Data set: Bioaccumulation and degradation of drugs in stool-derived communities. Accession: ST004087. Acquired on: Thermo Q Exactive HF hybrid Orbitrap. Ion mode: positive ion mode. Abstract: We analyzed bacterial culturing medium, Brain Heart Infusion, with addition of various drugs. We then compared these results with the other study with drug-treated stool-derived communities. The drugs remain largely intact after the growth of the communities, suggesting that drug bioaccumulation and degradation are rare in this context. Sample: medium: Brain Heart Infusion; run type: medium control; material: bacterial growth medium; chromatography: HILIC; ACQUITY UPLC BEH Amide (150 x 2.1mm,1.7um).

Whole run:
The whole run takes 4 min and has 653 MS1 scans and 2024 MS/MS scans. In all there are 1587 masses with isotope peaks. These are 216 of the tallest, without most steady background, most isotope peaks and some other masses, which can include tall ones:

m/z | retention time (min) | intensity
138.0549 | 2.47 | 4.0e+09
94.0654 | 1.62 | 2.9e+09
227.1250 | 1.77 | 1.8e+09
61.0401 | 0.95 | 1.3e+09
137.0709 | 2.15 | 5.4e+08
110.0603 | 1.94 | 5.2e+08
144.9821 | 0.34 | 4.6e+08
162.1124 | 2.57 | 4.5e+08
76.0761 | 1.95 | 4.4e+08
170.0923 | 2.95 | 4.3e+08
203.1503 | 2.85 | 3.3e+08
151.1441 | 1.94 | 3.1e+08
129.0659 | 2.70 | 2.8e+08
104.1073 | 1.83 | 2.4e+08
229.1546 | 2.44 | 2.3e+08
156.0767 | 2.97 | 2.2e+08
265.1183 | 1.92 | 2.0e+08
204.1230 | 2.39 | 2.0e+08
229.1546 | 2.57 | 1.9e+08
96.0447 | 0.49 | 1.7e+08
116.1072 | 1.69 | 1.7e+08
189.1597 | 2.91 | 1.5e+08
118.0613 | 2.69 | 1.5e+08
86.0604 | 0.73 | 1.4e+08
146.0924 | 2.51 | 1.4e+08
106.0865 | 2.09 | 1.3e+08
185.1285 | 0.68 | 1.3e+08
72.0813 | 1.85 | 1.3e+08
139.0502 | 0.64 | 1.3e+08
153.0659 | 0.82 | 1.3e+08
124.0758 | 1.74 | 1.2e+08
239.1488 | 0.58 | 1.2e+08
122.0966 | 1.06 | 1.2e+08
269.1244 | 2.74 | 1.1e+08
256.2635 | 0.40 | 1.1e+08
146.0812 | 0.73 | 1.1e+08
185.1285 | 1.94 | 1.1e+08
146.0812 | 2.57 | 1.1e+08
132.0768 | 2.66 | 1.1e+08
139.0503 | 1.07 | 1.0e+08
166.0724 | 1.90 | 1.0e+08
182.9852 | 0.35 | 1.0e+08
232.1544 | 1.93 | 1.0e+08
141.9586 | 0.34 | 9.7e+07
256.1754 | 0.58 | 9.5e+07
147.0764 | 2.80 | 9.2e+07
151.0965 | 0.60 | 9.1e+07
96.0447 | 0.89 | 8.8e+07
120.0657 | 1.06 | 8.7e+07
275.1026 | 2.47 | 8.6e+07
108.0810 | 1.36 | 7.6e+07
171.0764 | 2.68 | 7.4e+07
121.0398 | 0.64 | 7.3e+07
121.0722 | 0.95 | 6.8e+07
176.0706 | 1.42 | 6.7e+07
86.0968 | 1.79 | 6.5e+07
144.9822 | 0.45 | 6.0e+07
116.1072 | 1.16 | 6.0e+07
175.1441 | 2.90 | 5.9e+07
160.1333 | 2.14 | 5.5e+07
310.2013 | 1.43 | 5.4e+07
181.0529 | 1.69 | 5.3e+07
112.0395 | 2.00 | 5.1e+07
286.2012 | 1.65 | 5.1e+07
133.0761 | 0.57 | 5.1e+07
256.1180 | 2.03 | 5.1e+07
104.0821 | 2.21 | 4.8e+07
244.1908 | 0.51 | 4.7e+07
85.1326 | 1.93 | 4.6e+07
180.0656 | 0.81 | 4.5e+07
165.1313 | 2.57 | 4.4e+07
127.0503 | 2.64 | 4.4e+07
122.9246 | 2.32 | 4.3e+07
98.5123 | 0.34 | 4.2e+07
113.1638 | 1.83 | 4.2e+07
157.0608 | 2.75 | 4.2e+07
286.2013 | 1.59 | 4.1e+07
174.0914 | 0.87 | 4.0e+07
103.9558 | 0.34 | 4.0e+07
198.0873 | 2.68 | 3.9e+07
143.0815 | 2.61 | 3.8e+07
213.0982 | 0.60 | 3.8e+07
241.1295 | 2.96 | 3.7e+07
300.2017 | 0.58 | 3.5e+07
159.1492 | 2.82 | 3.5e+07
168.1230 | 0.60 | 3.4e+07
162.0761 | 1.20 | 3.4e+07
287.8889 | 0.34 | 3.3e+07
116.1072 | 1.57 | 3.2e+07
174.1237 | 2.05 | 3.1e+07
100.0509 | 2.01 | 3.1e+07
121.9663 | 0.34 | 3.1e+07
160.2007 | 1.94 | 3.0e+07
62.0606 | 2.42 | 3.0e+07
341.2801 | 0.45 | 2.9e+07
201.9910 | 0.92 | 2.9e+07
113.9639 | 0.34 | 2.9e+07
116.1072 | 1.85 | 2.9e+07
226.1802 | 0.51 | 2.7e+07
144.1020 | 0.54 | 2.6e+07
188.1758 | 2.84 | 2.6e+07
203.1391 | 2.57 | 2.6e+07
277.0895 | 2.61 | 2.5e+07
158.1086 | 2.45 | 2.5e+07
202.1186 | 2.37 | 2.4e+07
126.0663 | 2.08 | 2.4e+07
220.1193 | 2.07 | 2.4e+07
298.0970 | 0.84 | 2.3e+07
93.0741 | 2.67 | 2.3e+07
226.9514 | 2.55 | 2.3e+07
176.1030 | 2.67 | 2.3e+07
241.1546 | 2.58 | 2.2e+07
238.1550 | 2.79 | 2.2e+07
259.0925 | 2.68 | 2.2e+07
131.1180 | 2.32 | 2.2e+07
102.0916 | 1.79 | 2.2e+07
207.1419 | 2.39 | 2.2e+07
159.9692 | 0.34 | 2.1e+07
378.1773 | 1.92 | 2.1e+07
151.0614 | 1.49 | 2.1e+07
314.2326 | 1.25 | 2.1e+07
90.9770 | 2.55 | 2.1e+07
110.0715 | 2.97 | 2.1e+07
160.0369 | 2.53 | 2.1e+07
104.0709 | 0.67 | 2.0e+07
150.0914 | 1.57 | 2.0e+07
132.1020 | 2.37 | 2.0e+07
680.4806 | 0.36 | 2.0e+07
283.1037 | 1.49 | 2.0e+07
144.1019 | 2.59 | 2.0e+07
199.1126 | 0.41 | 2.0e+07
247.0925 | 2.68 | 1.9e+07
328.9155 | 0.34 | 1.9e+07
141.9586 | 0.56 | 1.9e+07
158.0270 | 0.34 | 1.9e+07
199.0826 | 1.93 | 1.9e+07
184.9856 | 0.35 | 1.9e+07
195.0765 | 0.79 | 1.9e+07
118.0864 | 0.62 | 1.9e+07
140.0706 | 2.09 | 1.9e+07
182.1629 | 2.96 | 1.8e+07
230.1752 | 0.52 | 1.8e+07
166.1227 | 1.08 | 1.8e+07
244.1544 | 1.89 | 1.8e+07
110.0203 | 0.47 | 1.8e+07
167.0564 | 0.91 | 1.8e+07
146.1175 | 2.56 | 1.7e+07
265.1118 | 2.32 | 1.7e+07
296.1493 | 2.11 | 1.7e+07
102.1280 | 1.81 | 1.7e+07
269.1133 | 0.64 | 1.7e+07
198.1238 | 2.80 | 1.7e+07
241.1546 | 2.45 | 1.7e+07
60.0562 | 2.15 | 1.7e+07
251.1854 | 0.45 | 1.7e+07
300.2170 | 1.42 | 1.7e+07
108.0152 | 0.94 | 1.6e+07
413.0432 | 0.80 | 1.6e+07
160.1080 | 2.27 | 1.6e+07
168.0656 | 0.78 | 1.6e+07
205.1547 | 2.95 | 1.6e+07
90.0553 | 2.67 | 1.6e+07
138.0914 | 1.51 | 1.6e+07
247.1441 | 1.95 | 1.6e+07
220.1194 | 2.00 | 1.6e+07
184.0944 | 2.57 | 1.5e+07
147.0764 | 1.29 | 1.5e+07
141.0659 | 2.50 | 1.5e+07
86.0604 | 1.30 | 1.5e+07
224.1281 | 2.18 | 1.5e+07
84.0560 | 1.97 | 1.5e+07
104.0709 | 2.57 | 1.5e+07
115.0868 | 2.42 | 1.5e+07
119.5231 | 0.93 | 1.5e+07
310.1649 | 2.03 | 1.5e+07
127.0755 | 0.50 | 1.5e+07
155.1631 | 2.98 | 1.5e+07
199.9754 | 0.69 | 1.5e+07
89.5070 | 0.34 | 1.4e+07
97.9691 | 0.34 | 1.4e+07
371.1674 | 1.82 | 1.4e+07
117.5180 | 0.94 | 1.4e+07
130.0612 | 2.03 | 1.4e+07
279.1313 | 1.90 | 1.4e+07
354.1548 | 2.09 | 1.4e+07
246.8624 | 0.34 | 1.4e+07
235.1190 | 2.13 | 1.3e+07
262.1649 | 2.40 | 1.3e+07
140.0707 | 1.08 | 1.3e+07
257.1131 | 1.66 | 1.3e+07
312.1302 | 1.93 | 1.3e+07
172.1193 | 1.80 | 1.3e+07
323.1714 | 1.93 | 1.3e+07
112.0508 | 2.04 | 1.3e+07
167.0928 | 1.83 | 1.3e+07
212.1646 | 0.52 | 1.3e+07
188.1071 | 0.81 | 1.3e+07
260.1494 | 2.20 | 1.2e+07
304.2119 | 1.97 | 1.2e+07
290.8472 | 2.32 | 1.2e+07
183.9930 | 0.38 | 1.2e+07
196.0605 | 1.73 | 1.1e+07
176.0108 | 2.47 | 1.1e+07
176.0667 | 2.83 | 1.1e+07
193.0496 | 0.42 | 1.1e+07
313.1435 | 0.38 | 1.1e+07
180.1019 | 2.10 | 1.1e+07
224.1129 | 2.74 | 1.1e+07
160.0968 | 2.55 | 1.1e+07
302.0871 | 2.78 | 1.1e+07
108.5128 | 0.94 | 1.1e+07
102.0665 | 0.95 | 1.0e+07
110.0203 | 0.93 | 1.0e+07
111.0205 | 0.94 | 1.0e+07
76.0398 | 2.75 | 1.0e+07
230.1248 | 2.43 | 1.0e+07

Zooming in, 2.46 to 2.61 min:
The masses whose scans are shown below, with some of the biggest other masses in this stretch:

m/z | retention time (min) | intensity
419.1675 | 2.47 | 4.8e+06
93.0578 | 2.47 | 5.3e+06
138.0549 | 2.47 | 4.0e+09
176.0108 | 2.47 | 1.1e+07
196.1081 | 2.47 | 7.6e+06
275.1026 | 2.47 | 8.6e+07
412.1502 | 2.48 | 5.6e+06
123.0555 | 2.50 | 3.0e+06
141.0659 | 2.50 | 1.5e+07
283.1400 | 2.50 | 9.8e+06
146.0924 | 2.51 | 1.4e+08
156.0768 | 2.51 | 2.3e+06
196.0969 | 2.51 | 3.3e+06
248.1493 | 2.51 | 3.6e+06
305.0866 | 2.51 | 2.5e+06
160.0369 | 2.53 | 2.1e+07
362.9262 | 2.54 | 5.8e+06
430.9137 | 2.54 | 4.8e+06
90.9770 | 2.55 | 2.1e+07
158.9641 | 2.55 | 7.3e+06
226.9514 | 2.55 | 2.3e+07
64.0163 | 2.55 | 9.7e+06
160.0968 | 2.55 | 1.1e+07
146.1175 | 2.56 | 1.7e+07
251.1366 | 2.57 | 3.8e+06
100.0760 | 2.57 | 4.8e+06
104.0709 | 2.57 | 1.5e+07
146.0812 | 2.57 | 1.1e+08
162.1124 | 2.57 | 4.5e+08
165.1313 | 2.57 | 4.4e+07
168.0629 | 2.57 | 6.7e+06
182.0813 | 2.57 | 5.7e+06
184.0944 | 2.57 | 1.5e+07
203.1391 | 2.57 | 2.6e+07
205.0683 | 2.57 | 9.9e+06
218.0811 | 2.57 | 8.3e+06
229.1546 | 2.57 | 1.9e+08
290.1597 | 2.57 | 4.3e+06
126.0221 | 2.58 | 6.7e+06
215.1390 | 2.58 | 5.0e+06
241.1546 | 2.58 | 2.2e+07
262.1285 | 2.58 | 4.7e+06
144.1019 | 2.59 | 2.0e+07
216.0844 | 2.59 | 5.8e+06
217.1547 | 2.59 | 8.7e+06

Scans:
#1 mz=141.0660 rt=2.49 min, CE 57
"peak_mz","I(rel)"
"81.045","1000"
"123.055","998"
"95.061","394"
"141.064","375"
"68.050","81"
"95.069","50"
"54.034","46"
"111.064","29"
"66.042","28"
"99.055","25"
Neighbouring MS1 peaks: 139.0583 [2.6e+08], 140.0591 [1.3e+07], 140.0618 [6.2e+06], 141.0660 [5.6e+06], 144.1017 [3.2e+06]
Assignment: [M+H]+ of C6H8N2O2; best candidate, uncertain: imidazole propionate, O=C(O)CCc1c[nH]cn1. Confidence 0.53. Likely class: Azoles.
Peak formulas, by exact mass: 54.034: C3H4N+; 68.050: C4H6N+; 81.045: C4H5N2+; 95.061: C5H7N2+; 123.055: C6H7N2O+
Structure candidates for C6H8N2O2 [M+H]+, most likely first: imidazole propionate, O=C(O)CCc1c[nH]cn1: 0.53; 2-(1,2-dihydropyrazin-2-yl)acetic acid, O=C(O)CC1C=NC=CN1: 0.05; not listed: 0.42

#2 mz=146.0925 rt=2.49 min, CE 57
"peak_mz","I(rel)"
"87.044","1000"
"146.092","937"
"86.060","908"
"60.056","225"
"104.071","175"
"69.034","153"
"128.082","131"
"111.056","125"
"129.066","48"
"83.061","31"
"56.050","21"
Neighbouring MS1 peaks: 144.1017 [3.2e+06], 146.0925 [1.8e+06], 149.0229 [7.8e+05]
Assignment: Level 2: 4-guanidinobutanoic acid | C5H11N3O2 | [M+H]+ | NC(N)=NCCCC(=O)O.
Peak formulas, by exact mass: 69.034: C4H5O+; 83.061: C4H7N2+; 86.060: C4H8NO+; 87.044: C4H7O2+ from *CCCC(=O)O; 104.071: C4H10NO2+; 111.056: C5H7N2O+; 128.082: C5H10N3O+; 129.066: C5H9N2O2+; 146.092: C5H12N3O2+ (precursor)

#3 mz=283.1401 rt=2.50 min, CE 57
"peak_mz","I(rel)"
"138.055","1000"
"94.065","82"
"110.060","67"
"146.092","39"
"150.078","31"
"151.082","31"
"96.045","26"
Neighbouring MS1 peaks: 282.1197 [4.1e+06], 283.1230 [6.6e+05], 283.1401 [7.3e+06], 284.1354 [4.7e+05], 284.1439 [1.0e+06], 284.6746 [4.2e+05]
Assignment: Formula C12H18N4O4 ([M+H]+), rings plus double bonds: 6. No structure assigned.
Peak formulas, by exact mass: 94.065: C6H8N+; 110.060: C6H8NO+; 138.055: C7H8NO2+

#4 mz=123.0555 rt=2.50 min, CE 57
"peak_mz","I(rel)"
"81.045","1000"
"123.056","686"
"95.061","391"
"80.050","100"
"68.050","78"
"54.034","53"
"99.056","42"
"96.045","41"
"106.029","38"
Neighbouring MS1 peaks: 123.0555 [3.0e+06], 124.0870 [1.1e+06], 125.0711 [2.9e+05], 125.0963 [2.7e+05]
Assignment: Comes out with scan 1, and the two masses fit one molecule, C6H8N2O2, as [M+H]+ there and [M+H-H2O]+ here. The ion is then C6H7N2O+.
Peak formulas, by exact mass: 54.034: C3H4N+; 68.050: C4H6N+; 80.050: C5H6N+; 81.045: C4H5N2+; 95.061: C5H7N2+; 96.045: C5H6NO+; 123.056: C6H7N2O+ (precursor)

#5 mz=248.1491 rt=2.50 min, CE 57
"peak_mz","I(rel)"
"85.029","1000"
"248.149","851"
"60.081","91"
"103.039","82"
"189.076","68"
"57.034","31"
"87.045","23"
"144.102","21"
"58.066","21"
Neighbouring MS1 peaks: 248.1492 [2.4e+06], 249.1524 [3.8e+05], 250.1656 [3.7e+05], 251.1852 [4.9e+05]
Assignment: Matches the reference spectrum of CAR 4:0;O: C11H21NO5, ion [M+H]+.
Peak formulas, by exact mass: 60.081: C3H10N+; 85.029: C4H5O2+; 103.039: C4H7O3+; 144.102: C7H14NO2+; 189.076: C8H13O5+; 248.149: C11H22NO5+ (precursor)

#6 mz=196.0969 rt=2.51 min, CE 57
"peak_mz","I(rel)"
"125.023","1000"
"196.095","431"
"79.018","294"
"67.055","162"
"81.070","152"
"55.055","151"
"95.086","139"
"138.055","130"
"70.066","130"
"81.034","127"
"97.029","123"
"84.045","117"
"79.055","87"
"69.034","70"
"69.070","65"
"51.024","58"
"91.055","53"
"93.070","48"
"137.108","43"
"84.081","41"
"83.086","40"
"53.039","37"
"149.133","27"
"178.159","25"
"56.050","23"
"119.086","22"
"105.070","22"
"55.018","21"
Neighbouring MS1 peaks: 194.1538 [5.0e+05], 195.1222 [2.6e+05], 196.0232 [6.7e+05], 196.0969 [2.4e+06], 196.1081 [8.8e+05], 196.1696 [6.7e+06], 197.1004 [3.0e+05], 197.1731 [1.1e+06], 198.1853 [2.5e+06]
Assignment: Ion formula C10H14NO3+; adduct and structure open. Confidence 0.97.
Peak formulas, by exact mass: 51.024: C4H3+; 55.055: C4H7+; 67.055: C5H7+; 69.034: C4H5O+; 69.070: C5H9+; 70.066: C4H8N+; 79.018: C5H3O+; 79.055: C6H7+; 81.034: C5H5O+; 81.070: C6H9+; 83.086: C6H11+; 84.045: C4H6NO+; 84.081: C5H10N+; 91.055: C7H7+; 93.070: C7H9+; 95.086: C7H11+; 97.029: C5H5O2+; 125.023: C6H5O3+; 138.055: C7H8NO2+; 196.095: C10H14NO3+ (precursor)
Structure candidates for C10H13NO3 [M+H]+, most likely first: 5-(pyrrolidin-1-ylmethyl)furan-2-carboxylic acid, O=C(O)c1ccc(CN2CCCC2)o1: 0.20; not listed: 0.80

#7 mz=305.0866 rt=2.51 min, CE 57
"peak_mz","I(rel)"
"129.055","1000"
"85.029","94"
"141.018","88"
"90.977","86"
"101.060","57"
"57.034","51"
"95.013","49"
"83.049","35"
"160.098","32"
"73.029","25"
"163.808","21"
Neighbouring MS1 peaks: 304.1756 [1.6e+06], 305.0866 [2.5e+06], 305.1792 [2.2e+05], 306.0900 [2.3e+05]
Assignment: C12H17O9+; most likely C12H16O9 as [M+H]+. No structure assigned. Confidence 0.93.
Peak formulas, by exact mass: 57.034: C3H5O+; 85.029: C4H5O2+; 95.013: C5H3O2+; 101.060: C5H9O2+; 129.055: C6H9O3+; 141.018: C6H5O4+
Structure candidates for C12H16O9 [M+H]+, most likely first: CC1=C(OC2OC(C(=O)O)C(O)C(O)C2O)C(=O)C(C)O1 (in silico): 0.16; not listed: 0.84

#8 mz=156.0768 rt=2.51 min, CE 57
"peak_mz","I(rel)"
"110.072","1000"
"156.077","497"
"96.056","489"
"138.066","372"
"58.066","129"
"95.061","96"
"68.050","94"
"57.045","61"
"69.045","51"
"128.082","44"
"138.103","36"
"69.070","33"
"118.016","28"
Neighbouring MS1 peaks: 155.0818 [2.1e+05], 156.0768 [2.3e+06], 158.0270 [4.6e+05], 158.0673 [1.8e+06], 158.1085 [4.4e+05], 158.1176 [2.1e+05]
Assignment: C6H10N3O2+; most likely C6H9N3O2 as [M+H]+. No structure assigned. Confidence 0.95.
Peak formulas, by exact mass: 57.045: C2H5N2+; 58.066: C3H8N+; 68.050: C4H6N+; 69.045: C3H5N2+; 95.061: C5H7N2+; 96.056: C4H6N3+; 110.072: C5H8N3+; 128.082: C5H10N3O+; 138.066: C6H8N3O+; 156.077: C6H10N3O2+ (precursor)

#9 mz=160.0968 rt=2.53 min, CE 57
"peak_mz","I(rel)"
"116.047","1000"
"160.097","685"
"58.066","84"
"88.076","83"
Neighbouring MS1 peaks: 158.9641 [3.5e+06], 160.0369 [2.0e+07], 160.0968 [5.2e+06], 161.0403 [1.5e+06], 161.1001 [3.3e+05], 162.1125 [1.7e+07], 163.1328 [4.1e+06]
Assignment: Tentative composition C7H14NO3+. Confidence 0.70. The spectrum may be mixed.
Peak formulas, by exact mass: 58.066: C3H8N+; 88.076: C4H10NO+; 160.097: C7H14NO3+ (precursor)

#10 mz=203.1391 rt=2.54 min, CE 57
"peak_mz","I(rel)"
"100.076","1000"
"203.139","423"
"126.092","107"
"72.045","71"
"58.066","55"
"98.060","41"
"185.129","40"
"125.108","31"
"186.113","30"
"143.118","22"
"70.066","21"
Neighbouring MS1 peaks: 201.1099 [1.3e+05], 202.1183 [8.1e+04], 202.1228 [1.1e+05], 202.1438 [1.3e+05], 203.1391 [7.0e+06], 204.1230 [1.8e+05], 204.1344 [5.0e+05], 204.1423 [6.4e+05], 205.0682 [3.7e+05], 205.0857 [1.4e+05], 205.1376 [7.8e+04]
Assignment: [M+H]+ of C9H18N2O3; best candidate, uncertain: N-Acetylisoputreanine, CC(=O)NCCCNCCCC(=O)O. Confidence 0.68.
Peak formulas, by exact mass: 58.066: C3H8N+; 72.045: C3H6NO+; 98.060: C5H8NO+; 100.076: C5H10NO+; 126.092: C7H12NO+; 203.139: C9H19N2O3+ (precursor)
Structure candidates for C9H18N2O3 [M+H]+, most likely first: N-Acetylisoputreanine, CC(=O)NCCCNCCCC(=O)O: 0.68; not listed: 0.32

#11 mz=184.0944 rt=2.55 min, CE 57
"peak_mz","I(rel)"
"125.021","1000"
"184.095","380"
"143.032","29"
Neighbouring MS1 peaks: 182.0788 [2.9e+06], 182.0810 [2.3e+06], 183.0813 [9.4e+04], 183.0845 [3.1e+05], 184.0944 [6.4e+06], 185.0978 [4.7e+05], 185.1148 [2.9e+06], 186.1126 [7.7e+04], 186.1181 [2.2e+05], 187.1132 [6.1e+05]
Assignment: Tentatively Carnitine, C[N+](C)(C)CC(O)CC(=O)O or a related isomer (C7H15NO3, [M+Na]+). Confidence 0.51.
Peak formulas, by exact mass: 125.021: C4H6NaO3+; 184.095: C7H15NNaO3+ (precursor)
Structure candidates for C7H16NO3 [M+Na]+, most likely first: Carnitine, C[N+](C)(C)CC(O)CC(=O)O: 0.30; not listed: 0.70

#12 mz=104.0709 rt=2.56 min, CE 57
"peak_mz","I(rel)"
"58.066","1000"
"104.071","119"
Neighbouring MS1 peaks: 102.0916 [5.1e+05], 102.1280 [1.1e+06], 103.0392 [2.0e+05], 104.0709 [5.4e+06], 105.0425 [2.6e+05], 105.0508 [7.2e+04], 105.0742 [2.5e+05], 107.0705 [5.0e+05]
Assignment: Ion formula C4H10NO2+; adduct and structure open. This scan alone may not settle the call. Confidence 0.98.
Peak formulas, by exact mass: 58.066: C3H8N+; 104.071: C4H10NO2+ (precursor)
Structure candidates for C4H9NO2 [M+H]+, most likely first: Dimethylglycine, CN(C)CC(=O)O: 0.27; N-Ethylglycine, CCNCC(=O)O: 0.06; 3-amino-1-hydroxybutan-2-one, CC(N)C(=O)CO: 0.04; not listed: 0.63

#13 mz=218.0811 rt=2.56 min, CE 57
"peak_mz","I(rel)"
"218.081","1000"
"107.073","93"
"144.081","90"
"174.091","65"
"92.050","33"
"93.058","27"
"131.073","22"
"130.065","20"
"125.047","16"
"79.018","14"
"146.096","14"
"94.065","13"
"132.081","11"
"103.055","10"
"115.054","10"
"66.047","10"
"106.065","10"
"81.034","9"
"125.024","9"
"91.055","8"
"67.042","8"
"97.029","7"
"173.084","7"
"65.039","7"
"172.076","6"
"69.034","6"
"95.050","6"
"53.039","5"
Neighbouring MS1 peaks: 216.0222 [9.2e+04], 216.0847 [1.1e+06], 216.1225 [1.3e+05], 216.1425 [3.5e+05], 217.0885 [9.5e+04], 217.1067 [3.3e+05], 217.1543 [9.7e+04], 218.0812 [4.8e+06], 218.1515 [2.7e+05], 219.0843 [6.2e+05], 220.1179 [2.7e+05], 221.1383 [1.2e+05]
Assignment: C12H12NO3+; most likely C12H11NO3 as [M+H]+. No structure assigned. Confidence 0.71.
Peak formulas, by exact mass: 53.039: C4H5+; 65.039: C5H5+; 69.034: C4H5O+; 79.018: C5H3O+; 81.034: C5H5O+; 91.055: C7H7+; 92.050: C6H6N+; 93.058: C6H7N+•; 94.065: C6H8N+; 95.050: C6H7O+; 97.029: C5H5O2+; 103.055: C8H7+; 106.065: C7H8N+; 107.073: C7H9N+•; 115.054: C9H7+; 125.024: C6H5O3+; 125.047: C6H7NO2+•; 130.065: C9H8N+; 131.073: C9H9N+•; 132.081: C9H10N+; 144.081: C10H10N+; 146.096: C10H12N+; 172.076: C11H10NO+; 174.091: C11H12NO+; 218.081: C12H12NO3+ (precursor)

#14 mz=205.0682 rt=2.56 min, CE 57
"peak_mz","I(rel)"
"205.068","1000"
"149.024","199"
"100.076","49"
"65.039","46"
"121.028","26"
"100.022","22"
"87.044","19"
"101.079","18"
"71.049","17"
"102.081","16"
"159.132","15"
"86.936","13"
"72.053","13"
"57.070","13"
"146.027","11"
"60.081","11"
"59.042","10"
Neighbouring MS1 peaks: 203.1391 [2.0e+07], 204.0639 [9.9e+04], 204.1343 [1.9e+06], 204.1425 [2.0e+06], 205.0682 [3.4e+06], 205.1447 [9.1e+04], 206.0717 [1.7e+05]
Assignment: Fragments with one fitting formula: 100.076 C5H10NO+, 65.039 C5H5+.

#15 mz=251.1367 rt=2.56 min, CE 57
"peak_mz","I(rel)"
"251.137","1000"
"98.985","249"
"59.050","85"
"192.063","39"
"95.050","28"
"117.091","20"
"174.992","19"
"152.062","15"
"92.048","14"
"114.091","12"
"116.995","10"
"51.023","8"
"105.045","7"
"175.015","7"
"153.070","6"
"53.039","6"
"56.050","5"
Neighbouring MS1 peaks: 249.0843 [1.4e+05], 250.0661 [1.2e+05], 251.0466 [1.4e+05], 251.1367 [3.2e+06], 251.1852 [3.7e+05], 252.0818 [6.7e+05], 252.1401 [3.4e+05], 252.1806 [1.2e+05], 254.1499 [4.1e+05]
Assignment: Ion formula C11H20N2NaO3+; adduct and structure open. This ion alone may not settle the call. Confidence 0.97.
Peak formulas, by exact mass: 59.050: C3H7O+; 92.048: C4H7NNa+; 95.050: C6H7O+; 114.091: C6H12NO+; 117.091: C6H13O2+; 192.063: C8H11NNaO3+; 251.137: C11H20N2NaO3+ (precursor)

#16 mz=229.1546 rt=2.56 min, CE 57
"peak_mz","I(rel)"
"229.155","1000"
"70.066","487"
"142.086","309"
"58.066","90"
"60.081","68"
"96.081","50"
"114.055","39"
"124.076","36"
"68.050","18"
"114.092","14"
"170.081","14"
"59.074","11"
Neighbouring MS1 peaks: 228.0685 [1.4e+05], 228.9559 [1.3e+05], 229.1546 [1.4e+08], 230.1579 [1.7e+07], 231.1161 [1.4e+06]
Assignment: Ion formula C11H21N2O3+; adduct and structure open. Confidence 0.99. Likely class: Carboxylic acids and derivatives.
Peak formulas, by exact mass: 58.066: C3H8N+; 60.081: C3H10N+; 70.066: C4H8N+; 96.081: C6H10N+; 114.055: C5H8NO2+; 124.076: C7H10NO+; 142.086: C7H12NO2+; 229.155: C11H21N2O3+ (precursor)

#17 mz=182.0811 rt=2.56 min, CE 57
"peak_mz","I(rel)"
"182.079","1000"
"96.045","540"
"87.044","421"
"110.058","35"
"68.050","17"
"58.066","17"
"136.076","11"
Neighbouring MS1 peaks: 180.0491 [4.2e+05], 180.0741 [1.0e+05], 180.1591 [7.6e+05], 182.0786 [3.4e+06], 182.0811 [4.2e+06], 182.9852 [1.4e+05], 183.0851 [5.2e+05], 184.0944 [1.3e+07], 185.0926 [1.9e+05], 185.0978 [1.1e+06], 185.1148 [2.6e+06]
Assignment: Fragments with one fitting formula: 96.045 C5H6NO+, 87.044 C4H7O2+.

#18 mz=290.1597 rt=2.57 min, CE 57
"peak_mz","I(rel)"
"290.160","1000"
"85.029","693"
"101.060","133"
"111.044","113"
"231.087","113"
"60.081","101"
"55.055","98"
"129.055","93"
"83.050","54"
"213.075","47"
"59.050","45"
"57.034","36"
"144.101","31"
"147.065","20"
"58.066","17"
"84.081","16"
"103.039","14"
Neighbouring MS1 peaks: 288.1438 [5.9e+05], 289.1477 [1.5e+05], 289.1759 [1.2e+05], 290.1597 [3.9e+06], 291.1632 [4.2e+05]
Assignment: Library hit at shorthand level: CAR 6:1;O2 | C13H23NO6 | [M+H]+.
Peak formulas, by exact mass: 55.055: C4H7+; 57.034: C3H5O+; 58.066: C3H8N+; 59.050: C3H7O+; 60.081: C3H10N+; 83.050: C5H7O+; 84.081: C5H10N+; 85.029: C4H5O2+; 101.060: C5H9O2+; 111.044: C6H7O2+; 129.055: C6H9O3+; 290.160: C13H24NO6+ (precursor)

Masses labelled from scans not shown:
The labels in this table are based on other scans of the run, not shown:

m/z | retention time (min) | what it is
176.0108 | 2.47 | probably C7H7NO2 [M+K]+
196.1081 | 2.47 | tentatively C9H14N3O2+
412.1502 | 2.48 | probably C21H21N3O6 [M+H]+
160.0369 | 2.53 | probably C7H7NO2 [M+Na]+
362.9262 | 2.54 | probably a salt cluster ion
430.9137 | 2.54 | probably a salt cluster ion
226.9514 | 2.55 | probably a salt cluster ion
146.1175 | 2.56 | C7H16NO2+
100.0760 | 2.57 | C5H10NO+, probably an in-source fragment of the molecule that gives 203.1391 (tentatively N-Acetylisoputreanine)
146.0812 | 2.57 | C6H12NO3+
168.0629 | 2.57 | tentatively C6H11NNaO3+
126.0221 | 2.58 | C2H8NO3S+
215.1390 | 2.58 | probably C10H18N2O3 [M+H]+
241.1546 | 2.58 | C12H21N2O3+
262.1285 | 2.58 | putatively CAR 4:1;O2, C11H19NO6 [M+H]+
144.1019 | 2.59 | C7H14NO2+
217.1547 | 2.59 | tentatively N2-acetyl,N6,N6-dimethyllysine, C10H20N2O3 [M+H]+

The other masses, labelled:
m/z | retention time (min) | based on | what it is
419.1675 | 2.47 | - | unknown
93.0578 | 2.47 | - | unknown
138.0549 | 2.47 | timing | probably [M+H]+ of the molecule that gives 176.0108 (C7H7NO2)
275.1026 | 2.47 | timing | probably [2M+H]+ of the molecule that gives 176.0108 (C7H7NO2)
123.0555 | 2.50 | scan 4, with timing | probably [M+H-H2O]+ of the molecule that gives 141.0659 (tentatively imidazole propionate)
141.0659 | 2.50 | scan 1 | tentatively imidazole propionate, C6H8N2O2 [M+H]+
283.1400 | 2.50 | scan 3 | probably C12H18N4O4 [M+H]+
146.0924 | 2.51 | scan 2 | putatively 4-guanidinobutanoic acid, C5H11N3O2 [M+H]+
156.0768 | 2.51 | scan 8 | probably C6H9N3O2 [M+H]+
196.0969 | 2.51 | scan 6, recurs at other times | C10H14NO3+ (perhaps background, or a peak's tail)
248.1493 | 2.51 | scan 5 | putatively CAR 4:0;O, C11H21NO5 [M+H]+
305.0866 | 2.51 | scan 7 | probably C12H16O9 [M+H]+
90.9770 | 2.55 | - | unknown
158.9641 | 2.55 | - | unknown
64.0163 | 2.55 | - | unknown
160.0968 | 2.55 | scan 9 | tentatively C7H14NO3+ (the spectrum may be mixed)
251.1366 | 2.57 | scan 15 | probably C11H20N2NaO3+
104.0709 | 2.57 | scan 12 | probably C4H10NO2+
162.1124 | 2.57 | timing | probably [M+H]+ of the molecule that gives 184.0944 (tentatively Carnitine or an isomer)
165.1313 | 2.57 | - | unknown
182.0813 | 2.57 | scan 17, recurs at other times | unknown (perhaps background, or a peak's tail)
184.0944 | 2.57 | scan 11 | tentatively Carnitine or an isomer, C7H15NO3 [M+Na]+
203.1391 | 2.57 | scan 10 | tentatively N-Acetylisoputreanine, C9H18N2O3 [M+H]+
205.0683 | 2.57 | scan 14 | unknown
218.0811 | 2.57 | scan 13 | probably C12H11NO3 [M+H]+
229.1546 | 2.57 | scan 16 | C11H21N2O3+
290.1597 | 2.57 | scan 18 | putatively CAR 6:1;O2, C13H23NO6 [M+H]+
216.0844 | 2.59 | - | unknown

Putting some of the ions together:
- At 2.47 min, 3 masses probably come from one molecule, C7H7NO2: 176.0108 [M+K]+, 138.0549 [M+H]+ and 275.1026 [2M+H]+.
- At 2.50 min, 2 masses probably come from one molecule, tentatively imidazole propionate (C6H8N2O2): 141.0659 [M+H]+ and 123.0555 [M+H-H2O]+.
- At 2.57 min, 2 masses probably come from one molecule, tentatively N-Acetylisoputreanine (C9H18N2O3): 203.1391 [M+H]+ and 100.0760 fragment.
- At 2.57 min, 2 masses probably come from one molecule, tentatively Carnitine or an isomer (C7H15NO3): 184.0944 [M+Na]+ and 162.1124 [M+H]+.